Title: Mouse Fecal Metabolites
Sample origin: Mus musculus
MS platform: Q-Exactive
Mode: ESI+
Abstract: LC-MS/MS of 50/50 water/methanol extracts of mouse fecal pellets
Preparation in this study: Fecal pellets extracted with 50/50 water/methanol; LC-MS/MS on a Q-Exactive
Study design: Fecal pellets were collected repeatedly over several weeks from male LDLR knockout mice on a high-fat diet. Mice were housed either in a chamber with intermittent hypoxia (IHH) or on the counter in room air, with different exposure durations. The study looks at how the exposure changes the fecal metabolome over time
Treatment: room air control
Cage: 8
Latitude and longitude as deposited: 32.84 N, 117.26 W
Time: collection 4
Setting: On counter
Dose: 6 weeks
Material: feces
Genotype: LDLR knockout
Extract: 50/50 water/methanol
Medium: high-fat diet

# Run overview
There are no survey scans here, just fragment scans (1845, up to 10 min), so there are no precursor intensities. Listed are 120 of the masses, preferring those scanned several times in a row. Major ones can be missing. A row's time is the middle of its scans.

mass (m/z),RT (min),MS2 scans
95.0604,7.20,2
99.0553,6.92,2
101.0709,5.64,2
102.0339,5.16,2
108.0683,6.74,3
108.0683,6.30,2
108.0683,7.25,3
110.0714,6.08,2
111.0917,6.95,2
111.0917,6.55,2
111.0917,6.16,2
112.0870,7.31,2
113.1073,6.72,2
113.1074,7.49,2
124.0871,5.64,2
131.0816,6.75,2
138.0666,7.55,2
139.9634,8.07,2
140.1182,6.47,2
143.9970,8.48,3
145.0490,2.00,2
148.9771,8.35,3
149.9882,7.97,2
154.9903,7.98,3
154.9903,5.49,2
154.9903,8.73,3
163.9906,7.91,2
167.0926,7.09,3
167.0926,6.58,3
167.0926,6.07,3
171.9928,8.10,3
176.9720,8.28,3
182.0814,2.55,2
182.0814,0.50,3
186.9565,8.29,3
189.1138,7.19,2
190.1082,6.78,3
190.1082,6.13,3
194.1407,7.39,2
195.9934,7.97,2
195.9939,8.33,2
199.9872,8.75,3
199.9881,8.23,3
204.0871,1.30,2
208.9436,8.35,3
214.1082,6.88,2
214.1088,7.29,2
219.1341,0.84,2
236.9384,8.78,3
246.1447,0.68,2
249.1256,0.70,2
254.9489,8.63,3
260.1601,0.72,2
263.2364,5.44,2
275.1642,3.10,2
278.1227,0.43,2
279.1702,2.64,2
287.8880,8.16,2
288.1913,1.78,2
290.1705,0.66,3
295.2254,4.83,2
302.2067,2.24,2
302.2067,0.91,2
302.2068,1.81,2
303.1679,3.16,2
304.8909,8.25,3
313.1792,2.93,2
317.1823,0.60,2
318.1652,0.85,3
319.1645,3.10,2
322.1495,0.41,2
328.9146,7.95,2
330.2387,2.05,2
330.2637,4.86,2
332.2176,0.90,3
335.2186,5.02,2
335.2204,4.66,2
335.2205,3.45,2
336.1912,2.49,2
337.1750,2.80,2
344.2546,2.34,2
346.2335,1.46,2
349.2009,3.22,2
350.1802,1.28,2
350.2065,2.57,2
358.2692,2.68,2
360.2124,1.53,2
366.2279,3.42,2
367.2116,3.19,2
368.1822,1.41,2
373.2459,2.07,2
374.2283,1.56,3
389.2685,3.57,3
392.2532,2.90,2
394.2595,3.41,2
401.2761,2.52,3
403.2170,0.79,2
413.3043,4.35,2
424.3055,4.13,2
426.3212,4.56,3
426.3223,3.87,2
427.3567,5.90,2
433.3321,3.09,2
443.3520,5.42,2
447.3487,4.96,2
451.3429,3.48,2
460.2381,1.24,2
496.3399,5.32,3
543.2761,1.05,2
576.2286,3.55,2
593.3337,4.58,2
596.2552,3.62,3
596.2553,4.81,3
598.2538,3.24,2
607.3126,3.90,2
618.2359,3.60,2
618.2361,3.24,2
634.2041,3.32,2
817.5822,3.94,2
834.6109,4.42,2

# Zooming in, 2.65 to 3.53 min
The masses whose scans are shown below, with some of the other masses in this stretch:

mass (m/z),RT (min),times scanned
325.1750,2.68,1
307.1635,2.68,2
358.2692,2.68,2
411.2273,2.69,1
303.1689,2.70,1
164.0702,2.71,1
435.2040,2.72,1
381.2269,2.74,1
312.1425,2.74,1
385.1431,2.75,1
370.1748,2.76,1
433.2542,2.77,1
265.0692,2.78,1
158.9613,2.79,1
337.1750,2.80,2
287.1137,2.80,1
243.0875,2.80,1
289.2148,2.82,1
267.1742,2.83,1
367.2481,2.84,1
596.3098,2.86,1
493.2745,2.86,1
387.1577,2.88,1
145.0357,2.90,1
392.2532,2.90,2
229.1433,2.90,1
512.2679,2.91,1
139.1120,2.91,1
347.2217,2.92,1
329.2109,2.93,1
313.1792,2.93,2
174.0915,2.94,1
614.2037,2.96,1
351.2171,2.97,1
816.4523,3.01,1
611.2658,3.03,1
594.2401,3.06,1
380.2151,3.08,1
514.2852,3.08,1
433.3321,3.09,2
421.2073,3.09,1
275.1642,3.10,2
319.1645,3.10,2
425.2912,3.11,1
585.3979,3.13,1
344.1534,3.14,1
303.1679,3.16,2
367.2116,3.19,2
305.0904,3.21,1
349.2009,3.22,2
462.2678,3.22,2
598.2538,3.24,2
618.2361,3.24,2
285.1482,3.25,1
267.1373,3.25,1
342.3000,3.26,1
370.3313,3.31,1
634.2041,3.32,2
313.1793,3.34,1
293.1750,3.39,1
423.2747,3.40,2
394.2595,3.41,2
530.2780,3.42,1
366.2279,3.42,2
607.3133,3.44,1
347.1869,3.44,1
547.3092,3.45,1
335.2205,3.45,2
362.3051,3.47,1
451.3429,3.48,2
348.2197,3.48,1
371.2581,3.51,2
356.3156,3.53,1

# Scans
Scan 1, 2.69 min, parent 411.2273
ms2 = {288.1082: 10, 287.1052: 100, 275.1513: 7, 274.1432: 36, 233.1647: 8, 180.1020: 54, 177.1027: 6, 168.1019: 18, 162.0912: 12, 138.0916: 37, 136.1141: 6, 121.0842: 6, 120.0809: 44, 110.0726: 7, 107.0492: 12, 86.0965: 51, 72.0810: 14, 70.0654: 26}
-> C24H31N2O4+; most likely C24H30N2O4 as [M+H]+. No structure assigned. A better scan would help confirm this. Estimated probability 0.83.
Peak assignments:
- 70.0654 = C4H8N+
- 72.0810 = C4H10N+
- 86.0965 = C5H12N+
- 107.0492 = C7H7O+
- 120.0809 = C8H10N+
- 138.0916 = C8H12NO+
- 162.0912 = C10H12NO+
- 168.1019 = C9H14NO2+
- 177.1027 = C10H13N2O+
- 180.1020 = C10H14NO2+
- 233.1647 = C14H21N2O+
- 274.1432 = C16H20NO3+

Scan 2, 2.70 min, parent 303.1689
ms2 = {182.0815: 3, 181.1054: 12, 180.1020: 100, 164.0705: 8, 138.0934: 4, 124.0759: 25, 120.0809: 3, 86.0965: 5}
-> Tentative composition C17H23N2O3+. Estimated probability 0.53.
Peak assignments:
- 86.0965 = C5H12N+
- 124.0759 = C7H10NO+
- 164.0705 = C9H10NO2+
- 180.1020 = C10H14NO2+

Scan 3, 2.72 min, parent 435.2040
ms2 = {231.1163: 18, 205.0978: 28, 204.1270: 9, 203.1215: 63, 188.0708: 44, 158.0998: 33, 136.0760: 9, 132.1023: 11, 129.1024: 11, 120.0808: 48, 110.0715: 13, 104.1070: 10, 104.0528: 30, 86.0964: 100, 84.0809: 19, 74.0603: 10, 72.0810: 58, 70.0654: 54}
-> Small ions: 120.0808 C8H10N+, 104.1070 C5H14NO+, 86.0964 C5H12N+, 84.0809 C5H10N+, 74.0603 C3H8NO+, 72.0810 C4H10N+, 70.0654 C4H8N+. Possible markers: 120.0808 (phenylalanine immonium), 86.0964 (leucine or isoleucine immonium), 84.0809 (lysine or pipecolate immonium).

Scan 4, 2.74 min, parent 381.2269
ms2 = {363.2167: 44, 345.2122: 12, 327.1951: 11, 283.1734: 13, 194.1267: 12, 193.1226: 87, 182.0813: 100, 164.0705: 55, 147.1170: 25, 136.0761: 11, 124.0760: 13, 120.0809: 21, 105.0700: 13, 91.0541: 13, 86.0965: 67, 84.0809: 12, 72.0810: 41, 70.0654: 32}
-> Neutral losses: H2O to 363.2167, 3 H2O to 327.1951. Small ions: 147.1170 C11H15+, 120.0809 C8H10N+, 105.0700 C8H9+, 91.0541 C7H7+, 86.0965 C5H12N+, 84.0809 C5H10N+, 72.0810 C4H10N+, 70.0654 C4H8N+. Possible markers: 120.0809 (phenylalanine immonium), 86.0965 (leucine or isoleucine immonium), 70.0654 (proline immonium).

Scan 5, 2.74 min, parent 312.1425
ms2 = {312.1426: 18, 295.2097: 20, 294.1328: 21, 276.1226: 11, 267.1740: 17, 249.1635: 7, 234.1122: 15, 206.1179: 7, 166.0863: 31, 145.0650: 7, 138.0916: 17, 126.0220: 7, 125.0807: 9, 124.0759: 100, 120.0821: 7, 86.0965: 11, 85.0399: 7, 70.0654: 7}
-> C15H22NO6+; most likely C15H21NO6 as [M+H]+. No structure assigned. Estimated probability 0.70.
Peak assignments:
- 70.0654 = C4H8N+
- 86.0965 = C5H12N+
- 124.0759 = C7H10NO+
- 138.0916 = C8H12NO+
- 145.0650 = C10H9O+
- 166.0863 = C9H12NO2+
- 206.1179 = C12H16NO2+
- 234.1122 = C13H16NO3+
- 276.1226 = C15H18NO4+
- 294.1328 = C15H20NO5+
- 312.1426 = precursor
Chance of each structure for C15H21NO6 [M+H]+:
- Domoic acid, CC(=CC=CC(C)C(=O)O)C1CNC(C(=O)O)C1CC(=O)O, p=0.14
- not listed, p=0.86

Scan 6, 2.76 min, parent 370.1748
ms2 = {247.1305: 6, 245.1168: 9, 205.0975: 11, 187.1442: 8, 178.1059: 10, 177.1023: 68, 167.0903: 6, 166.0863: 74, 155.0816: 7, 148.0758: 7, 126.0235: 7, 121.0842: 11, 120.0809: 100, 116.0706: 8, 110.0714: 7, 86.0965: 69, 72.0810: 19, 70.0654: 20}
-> Tentatively Gly-Phe-Phe, NCC(=O)NC(Cc1ccccc1)C(=O)NC(Cc1ccccc1)C(=O)O or a related isomer (C20H23N3O4, [M+H]+). Estimated probability 0.65. Class: Carboxylic acids and derivatives.
Peak assignments:
- 70.0654 = C4H8N+
- 72.0810 = C4H10N+
- 86.0965 = C5H12N+
- 110.0714 = C5H8N3+
- 116.0706 = C5H10NO2+
- 120.0809 = C8H10N+
- 148.0758 = C9H10NO+
- 155.0816 = C7H11N2O2+
- 166.0863 = C9H12NO2+
- 177.1023 = C10H13N2O+
- 205.0975 = C11H13N2O2+
- 245.1168 = C15H17O3+

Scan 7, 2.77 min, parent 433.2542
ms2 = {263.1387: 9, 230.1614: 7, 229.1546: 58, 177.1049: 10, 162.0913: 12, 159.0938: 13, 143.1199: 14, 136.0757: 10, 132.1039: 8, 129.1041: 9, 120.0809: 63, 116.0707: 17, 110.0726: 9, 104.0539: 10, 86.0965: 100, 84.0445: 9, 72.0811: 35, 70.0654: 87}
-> Small ions: 120.0809 C8H10N+, 116.0707 C5H10NO2+, 86.0965 C5H12N+, 84.0445 C4H6NO+, 72.0811 C4H10N+, 70.0654 C4H8N+. Possible markers: 120.0809 (phenylalanine immonium), 86.0965 (leucine or isoleucine immonium), 70.0654 (proline immonium).

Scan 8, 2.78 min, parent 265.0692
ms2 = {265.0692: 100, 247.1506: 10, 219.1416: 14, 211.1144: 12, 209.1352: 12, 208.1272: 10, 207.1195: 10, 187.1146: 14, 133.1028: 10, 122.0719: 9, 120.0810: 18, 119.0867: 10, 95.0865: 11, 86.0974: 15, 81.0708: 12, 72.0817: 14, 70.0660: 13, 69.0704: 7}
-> Ion formula C12H10N4NaO2+; adduct and structure open. This ion alone may not settle the call.

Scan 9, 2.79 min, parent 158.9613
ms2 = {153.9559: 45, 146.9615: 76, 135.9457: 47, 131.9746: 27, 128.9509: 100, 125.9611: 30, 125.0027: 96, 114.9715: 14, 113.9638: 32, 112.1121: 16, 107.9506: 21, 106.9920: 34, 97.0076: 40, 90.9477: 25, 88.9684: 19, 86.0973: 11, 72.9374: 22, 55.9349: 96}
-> Likely salt cluster ion. Estimated probability 0.80.

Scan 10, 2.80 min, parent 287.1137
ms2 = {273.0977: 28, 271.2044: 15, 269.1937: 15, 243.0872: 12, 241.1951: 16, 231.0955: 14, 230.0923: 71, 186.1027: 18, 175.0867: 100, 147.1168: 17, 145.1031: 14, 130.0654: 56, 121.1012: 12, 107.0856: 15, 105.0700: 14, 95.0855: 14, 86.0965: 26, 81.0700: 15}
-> Tentative composition C14H15N4O3+. Estimated probability 0.88.
Peak assignments:
- 81.0700 = C6H9+
- 95.0855 = C7H11+
- 105.0700 = C8H9+
- 107.0856 = C8H11+
- 130.0654 = C9H8N+
- 147.1168 = C11H15+
- 175.0867 = C10H11N2O+
- 186.1027 = C11H12N3+
- 230.0923 = C12H12N3O2+
- 243.0872 = C12H11N4O2+
- 273.0977 = C13H13N4O3+

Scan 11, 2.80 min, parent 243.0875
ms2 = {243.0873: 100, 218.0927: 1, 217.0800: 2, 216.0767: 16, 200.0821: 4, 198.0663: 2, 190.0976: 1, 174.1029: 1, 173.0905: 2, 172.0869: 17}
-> Neutral formula C12H10N4O2 ([M+H]+); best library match lumichrome, SMILES Cc1cc2nc3[nH]c(=O)[nH]c(=O)c3nc2cc1C. Stereochemistry is not determined. Compound class: Organoheterocyclic compounds / Pteridines and derivatives.
Peak assignments:
- 172.0869 = C10H10N3+
- 198.0663 = C11H8N3O+
- 200.0821 = C11H10N3O+
- 216.0767 = C11H10N3O2+
- 243.0873 = precursor

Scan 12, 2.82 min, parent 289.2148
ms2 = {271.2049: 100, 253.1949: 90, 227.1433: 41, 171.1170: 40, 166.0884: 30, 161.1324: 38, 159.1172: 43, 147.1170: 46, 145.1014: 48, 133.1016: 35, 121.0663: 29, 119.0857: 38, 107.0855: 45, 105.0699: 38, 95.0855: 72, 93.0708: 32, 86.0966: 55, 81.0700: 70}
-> Neutral losses: H2O to 271.2049, 2 H2O to 253.1949. Small ions: 171.1170 C13H15+, 161.1324 C12H17+, 159.1172 C12H15+, 147.1170 C11H15+, 145.1014 C11H13+, 133.1016 C10H13+, 119.0857 C9H11+, 107.0855 C8H11+, 105.0699 C8H9+, 95.0855 C7H11+, 93.0708 C7H9+, 86.0966 C5H12N+, 81.0700 C6H9+. Possible markers: 86.0966 (leucine or isoleucine immonium).

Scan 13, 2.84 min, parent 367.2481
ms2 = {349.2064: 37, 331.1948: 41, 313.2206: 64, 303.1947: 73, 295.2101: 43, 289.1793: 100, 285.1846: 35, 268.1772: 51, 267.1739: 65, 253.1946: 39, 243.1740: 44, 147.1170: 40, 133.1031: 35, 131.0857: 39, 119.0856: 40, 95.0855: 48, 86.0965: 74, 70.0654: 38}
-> Small ions: 147.1170 C11H15+, 131.0857 C10H11+, 119.0856 C9H11+, 95.0855 C7H11+, 86.0965 C5H12N+, 70.0654 C4H8N+. Possible markers: 86.0965 (leucine or isoleucine immonium), 70.0654 (proline immonium).

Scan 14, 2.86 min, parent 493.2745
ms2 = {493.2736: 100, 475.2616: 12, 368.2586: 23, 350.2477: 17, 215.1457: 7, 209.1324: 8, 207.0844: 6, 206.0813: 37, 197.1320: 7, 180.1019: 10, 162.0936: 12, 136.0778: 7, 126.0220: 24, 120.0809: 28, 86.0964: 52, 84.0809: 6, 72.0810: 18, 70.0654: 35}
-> Small ions: 120.0809 C8H10N+, 86.0964 C5H12N+, 84.0809 C5H10N+, 72.0810 C4H10N+, 70.0654 C4H8N+. Possible markers: 120.0809 (phenylalanine immonium), 86.0964 (leucine or isoleucine immonium), 70.0654 (proline immonium). Formula candidates: C26H41N2O5S+ 0.28.

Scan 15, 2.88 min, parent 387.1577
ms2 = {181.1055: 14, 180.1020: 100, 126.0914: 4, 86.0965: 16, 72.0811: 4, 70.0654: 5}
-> Small ions: 86.0965 C5H12N+. Possible markers: 86.0965 (leucine or isoleucine immonium). Formula candidates: C17H27N2O6S+ 0.13.

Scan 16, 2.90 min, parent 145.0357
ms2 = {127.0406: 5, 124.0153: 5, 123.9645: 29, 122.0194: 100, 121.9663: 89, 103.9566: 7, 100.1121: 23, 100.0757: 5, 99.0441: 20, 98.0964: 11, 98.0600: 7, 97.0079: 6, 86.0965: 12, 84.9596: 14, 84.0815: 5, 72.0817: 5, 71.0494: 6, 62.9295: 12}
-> No confident match or formula.

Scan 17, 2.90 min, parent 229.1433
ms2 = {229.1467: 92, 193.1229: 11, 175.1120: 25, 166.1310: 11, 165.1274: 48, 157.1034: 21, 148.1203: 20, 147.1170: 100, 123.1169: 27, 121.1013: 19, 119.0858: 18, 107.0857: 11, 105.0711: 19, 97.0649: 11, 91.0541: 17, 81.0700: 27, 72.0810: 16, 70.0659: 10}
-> Neutral losses: 2 H2O to 193.1229, 3 H2O to 175.1120, CH2O2 + H2O to 165.1274. Small ions: 123.1169 C9H15+, 121.1013 C9H13+, 107.0857 C8H11+, 81.0700 C6H9+, 72.0810 C4H10N+, 70.0659 C4H8N+.

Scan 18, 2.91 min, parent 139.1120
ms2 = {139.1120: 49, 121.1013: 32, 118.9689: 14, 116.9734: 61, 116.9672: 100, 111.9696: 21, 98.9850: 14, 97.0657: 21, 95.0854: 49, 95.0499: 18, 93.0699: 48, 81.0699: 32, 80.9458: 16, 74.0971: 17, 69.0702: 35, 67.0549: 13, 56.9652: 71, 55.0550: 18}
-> C9H15O+; most likely C9H14O as [M+H]+. No structure assigned.

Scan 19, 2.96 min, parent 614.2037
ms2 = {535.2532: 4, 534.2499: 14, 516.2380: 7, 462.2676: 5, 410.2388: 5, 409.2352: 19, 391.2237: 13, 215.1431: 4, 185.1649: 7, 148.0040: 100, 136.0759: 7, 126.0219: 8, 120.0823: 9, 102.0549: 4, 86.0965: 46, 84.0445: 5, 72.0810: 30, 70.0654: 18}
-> C26H41NNaO10S2+; most likely C26H41NO10S2 as [M+Na]+. No structure assigned. This ion alone may not settle the call. Estimated probability 0.78.
Peak assignments:
- 70.0654 = C4H8N+
- 72.0810 = C4H10N+
- 84.0445 = C4H6NO+
- 86.0965 = C5H12N+
- 102.0549 = C4H8NO2+
- 126.0219 = C2H8NO3S+
- 136.0759 = C8H10NO+
- 215.1431 = C15H19O+
- 409.2352 = C24H34NaO4+
- 516.2380 = C26H39NNaO6S+
- 534.2499 = C26H41NNaO7S+

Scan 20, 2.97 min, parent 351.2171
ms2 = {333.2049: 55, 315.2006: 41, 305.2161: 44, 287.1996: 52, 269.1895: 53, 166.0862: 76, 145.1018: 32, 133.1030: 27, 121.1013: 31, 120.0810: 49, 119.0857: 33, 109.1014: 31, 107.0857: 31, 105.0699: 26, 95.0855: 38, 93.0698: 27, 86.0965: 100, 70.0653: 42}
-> Neutral losses: CH2O2 + H2O to 287.1996. Small ions: 145.1018 C11H13+, 121.1013 C9H13+, 120.0810 C8H10N+, 119.0857 C9H11+, 109.1014 C8H13+, 107.0857 C8H11+, 105.0699 C8H9+, 95.0855 C7H11+, 93.0698 C7H9+, 86.0965 C5H12N+, 70.0653 C4H8N+. Possible markers: 120.0810 (phenylalanine immonium), 86.0965 (leucine or isoleucine immonium), 70.0653 (proline immonium).

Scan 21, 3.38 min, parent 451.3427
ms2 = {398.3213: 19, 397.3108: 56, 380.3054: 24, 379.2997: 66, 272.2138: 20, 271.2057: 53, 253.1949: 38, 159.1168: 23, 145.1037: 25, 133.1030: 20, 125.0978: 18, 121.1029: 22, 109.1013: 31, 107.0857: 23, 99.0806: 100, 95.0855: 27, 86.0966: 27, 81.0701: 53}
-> Neutral losses: 3 H2O to 397.3108. Small ions: 159.1168 C12H15+, 109.1013 C8H13+, 107.0857 C8H11+, 95.0855 C7H11+, 86.0966 C5H12N+, 81.0701 C6H9+. Possible markers: 86.0966 (leucine or isoleucine immonium). Formula candidates: C28H43N4O+ 0.15.

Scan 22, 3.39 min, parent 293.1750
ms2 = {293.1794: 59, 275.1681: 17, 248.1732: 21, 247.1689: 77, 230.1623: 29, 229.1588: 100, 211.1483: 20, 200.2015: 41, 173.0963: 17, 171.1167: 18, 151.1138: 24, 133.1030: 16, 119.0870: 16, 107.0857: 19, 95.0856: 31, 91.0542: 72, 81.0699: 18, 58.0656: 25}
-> Neutral losses: CH2O2 to 247.1689, CH2O2 + H2O to 229.1588. Small ions: 171.1167 C13H15+, 107.0857 C8H11+, 95.0856 C7H11+, 91.0542 C7H7+, 81.0699 C6H9+, 58.0656 C3H8N+. Possible markers: 91.0542 (benzyl or tropylium).

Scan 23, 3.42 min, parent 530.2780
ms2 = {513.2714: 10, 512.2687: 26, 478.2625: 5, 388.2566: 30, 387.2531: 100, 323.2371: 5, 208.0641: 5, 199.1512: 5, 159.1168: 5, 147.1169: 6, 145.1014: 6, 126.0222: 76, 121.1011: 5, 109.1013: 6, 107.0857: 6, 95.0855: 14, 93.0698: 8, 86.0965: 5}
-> Tentative composition C26H44NO8S+. Estimated probability 0.88.
Peak assignments:
- 86.0965 = C5H12N+
- 93.0698 = C7H9+
- 95.0855 = C7H11+
- 107.0857 = C8H11+
- 109.1013 = C8H13+
- 121.1011 = C9H13+
- 126.0222 = C2H8NO3S+
- 145.1014 = C11H13+
- 147.1169 = C11H15+
- 159.1168 = C12H15+
- 199.1512 = C12H23S+
- 208.0641 = C7H14NO4S+
- 323.2371 = C23H31O+
- 387.2531 = C24H35O4+
- 512.2687 = C26H42NO7S+

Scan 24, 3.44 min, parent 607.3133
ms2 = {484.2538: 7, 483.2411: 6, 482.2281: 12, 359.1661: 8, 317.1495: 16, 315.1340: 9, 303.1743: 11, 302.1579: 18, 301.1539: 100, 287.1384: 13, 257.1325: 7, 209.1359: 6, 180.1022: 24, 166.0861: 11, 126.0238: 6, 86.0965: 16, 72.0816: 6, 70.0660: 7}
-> C33H43N4O7+; most likely C33H42N4O7 as [M+H]+. No structure assigned. Estimated probability 0.72. Class: Tetrapyrroles and derivatives.
Peak assignments:
- 70.0660 = C4H8N+
- 72.0816 = C4H10N+
- 86.0965 = C5H12N+
- 166.0861 = C9H12NO2+
- 180.1022 = C10H14NO2+
- 287.1384 = C16H19N2O3+
- 301.1539 = C17H21N2O3+
- 303.1743 = C22H23O+
- 315.1340 = C17H19N2O4+
- 317.1495 = C17H21N2O4+
- 359.1661 = C24H23O3+
- 482.2281 = C26H32N3O6+

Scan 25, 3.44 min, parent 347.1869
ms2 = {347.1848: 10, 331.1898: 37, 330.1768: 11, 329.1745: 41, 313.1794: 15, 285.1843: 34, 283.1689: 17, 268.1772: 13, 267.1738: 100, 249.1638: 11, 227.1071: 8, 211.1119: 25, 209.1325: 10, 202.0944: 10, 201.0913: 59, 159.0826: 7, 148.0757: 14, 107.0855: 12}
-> Tentative composition C20H27O5+. Estimated probability 0.80.
Peak assignments:
- 107.0855 = C8H11+
- 201.0913 = C13H13O2+
- 209.1325 = C16H17+
- 211.1119 = C15H15O+
- 227.1071 = C15H15O2+
- 249.1638 = C19H21+
- 267.1738 = C19H23O+
- 283.1689 = C19H23O2+
- 285.1843 = C19H25O2+
- 329.1745 = C20H25O4+
- 347.1848 = precursor

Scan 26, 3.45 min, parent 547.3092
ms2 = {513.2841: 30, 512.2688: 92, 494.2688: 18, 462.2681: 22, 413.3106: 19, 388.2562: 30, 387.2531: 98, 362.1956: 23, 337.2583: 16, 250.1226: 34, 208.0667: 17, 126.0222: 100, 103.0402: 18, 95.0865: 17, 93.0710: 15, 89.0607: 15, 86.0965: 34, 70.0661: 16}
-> Small ions: 95.0865 C7H11+, 93.0710 C7H9+, 89.0607 C4H9O2+, 86.0965 C5H12N+, 70.0661 C4H8N+. Possible markers: 89.0607 (polyethylene glycol unit), 86.0965 (leucine or isoleucine immonium), 70.0661 (proline immonium).

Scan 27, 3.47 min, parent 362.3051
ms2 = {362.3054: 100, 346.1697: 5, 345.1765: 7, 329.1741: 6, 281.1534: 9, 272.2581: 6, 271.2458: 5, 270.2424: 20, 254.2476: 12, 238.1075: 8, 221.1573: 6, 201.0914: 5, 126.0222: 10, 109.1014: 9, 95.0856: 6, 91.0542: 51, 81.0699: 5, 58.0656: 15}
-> Tentatively C[N+](C)(CCCCCCCCCCCCCC(=O)O)Cc1ccccc1 or a related isomer (C23H40NO2, [M]+). Estimated probability 0.50. Class: Benzene and substituted derivatives.
Peak assignments:
- 58.0656 = C3H8N+
- 81.0699 = C6H9+
- 91.0542 = C7H7+
- 95.0856 = C7H11+
- 109.1014 = C8H13+
- 254.2476 = C16H32NO+
- 270.2424 = C16H32NO2+
- 272.2581 = C16H34NO2+
- 362.3054 = precursor
Chance of each structure for C23H40NO2 [M]+:
- C[N+](C)(CCCCCCCCCCCCCC(=O)O)Cc1ccccc1, p=0.23
- not listed, p=0.77

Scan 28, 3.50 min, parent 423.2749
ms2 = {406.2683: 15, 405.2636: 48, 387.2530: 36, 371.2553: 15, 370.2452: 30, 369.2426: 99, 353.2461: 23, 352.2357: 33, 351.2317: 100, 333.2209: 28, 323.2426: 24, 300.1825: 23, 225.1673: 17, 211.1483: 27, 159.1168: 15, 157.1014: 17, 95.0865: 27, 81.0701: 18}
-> Neutral losses: H2O to 405.2636, 2 H2O to 387.2530, 3 H2O to 369.2426. Small ions: 159.1168 C12H15+, 157.1014 C12H13+, 95.0865 C7H11+, 81.0701 C6H9+.

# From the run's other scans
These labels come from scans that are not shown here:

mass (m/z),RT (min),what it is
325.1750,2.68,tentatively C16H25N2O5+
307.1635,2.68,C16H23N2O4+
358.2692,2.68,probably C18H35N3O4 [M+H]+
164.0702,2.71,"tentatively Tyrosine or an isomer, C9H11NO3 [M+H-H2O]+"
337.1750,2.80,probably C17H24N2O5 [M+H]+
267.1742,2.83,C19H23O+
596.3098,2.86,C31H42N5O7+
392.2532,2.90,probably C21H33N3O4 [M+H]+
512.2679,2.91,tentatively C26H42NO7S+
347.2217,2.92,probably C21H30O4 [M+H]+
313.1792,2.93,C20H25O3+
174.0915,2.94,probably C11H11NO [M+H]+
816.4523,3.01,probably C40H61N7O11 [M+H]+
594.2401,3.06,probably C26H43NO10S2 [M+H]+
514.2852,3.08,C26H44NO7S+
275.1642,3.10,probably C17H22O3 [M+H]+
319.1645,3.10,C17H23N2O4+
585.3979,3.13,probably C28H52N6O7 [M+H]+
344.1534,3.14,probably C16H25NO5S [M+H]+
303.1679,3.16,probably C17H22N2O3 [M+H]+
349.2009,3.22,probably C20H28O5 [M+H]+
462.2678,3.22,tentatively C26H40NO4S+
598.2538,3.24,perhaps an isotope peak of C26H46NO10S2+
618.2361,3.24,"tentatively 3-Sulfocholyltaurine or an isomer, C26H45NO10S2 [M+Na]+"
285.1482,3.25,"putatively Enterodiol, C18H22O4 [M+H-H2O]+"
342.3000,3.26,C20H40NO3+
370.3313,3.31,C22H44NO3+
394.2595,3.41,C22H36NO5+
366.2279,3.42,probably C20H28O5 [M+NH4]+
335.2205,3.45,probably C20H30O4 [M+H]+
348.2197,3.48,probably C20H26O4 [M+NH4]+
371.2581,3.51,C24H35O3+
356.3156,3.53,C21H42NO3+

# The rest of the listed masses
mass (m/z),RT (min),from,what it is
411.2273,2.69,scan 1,probably C24H30N2O4 [M+H]+
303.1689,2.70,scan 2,tentatively C17H23N2O3+
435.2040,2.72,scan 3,unassigned
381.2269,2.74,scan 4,unassigned
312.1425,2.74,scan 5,probably C15H21NO6 [M+H]+
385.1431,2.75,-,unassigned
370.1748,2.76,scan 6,"tentatively Gly-Phe-Phe or an isomer, C20H23N3O4 [M+H]+"
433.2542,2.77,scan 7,unassigned
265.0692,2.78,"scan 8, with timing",probably [M+Na]+ of the molecule that gives 243.0875 (putatively lumichrome)
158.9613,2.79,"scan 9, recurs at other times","probably a salt cluster ion (perhaps background, or a peak's tail)"
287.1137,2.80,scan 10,tentatively C14H15N4O3+
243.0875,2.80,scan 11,"putatively lumichrome, C12H10N4O2 [M+H]+"
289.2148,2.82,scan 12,unassigned
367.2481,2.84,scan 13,unassigned
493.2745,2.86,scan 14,unassigned
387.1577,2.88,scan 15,unassigned
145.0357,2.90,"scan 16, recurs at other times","unassigned (perhaps background, or a peak's tail)"
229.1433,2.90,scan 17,unassigned
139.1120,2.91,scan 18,probably C9H14O [M+H]+
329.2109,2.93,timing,probably [M+H-H2O]+ of the molecule that gives 347.2217 (C21H30O4)
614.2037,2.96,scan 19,probably C26H41NO10S2 [M+Na]+
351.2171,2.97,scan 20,unassigned
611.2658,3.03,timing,probably [M+NH4]+ of the molecule that gives 594.2401 (C26H43NO10S2)
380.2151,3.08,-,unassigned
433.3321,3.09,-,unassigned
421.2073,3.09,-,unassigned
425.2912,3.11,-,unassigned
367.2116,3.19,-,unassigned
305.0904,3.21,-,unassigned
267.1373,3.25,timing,probably [M+H-2H2O]+ of the molecule that gives 285.1482 (putatively Enterodiol)
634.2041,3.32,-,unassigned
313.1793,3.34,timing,probably [M+H-2H2O]+ of the molecule that gives 366.2279 (C20H28O5)
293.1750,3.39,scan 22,unassigned
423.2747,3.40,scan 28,unassigned
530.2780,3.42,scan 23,tentatively C26H44NO8S+
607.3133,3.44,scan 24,probably C33H42N4O7 [M+H]+
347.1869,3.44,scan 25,tentatively C20H27O5+
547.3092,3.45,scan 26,unassigned
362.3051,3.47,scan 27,"tentatively C[N+](C)(CCCCCCCCCCCCCC(=O)O)Cc1ccccc1 or an isomer, C23H40NO2 [M]+"
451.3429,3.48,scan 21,unassigned

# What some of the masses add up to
- At 2.80 min, 2 masses probably come from one molecule, putatively lumichrome (C12H10N4O2): 243.0875 [M+H]+ and 265.0692 [M+Na]+.
- At 2.92 min, 2 masses probably come from one molecule, C21H30O4: 347.2217 [M+H]+ and 329.2109 [M+H-H2O]+.
- At 3.06 min, 2 masses probably come from one molecule, C26H43NO10S2: 594.2401 [M+H]+ and 611.2658 [M+NH4]+.
- At 3.25 min, 2 masses probably come from one molecule, putatively Enterodiol (C18H22O4): 285.1482 [M+H-H2O]+ and 267.1373 [M+H-2H2O]+.
- At 3.42 min, 2 masses probably come from one molecule, C20H28O5: 366.2279 [M+NH4]+ and 313.1793 [M+H-2H2O]+.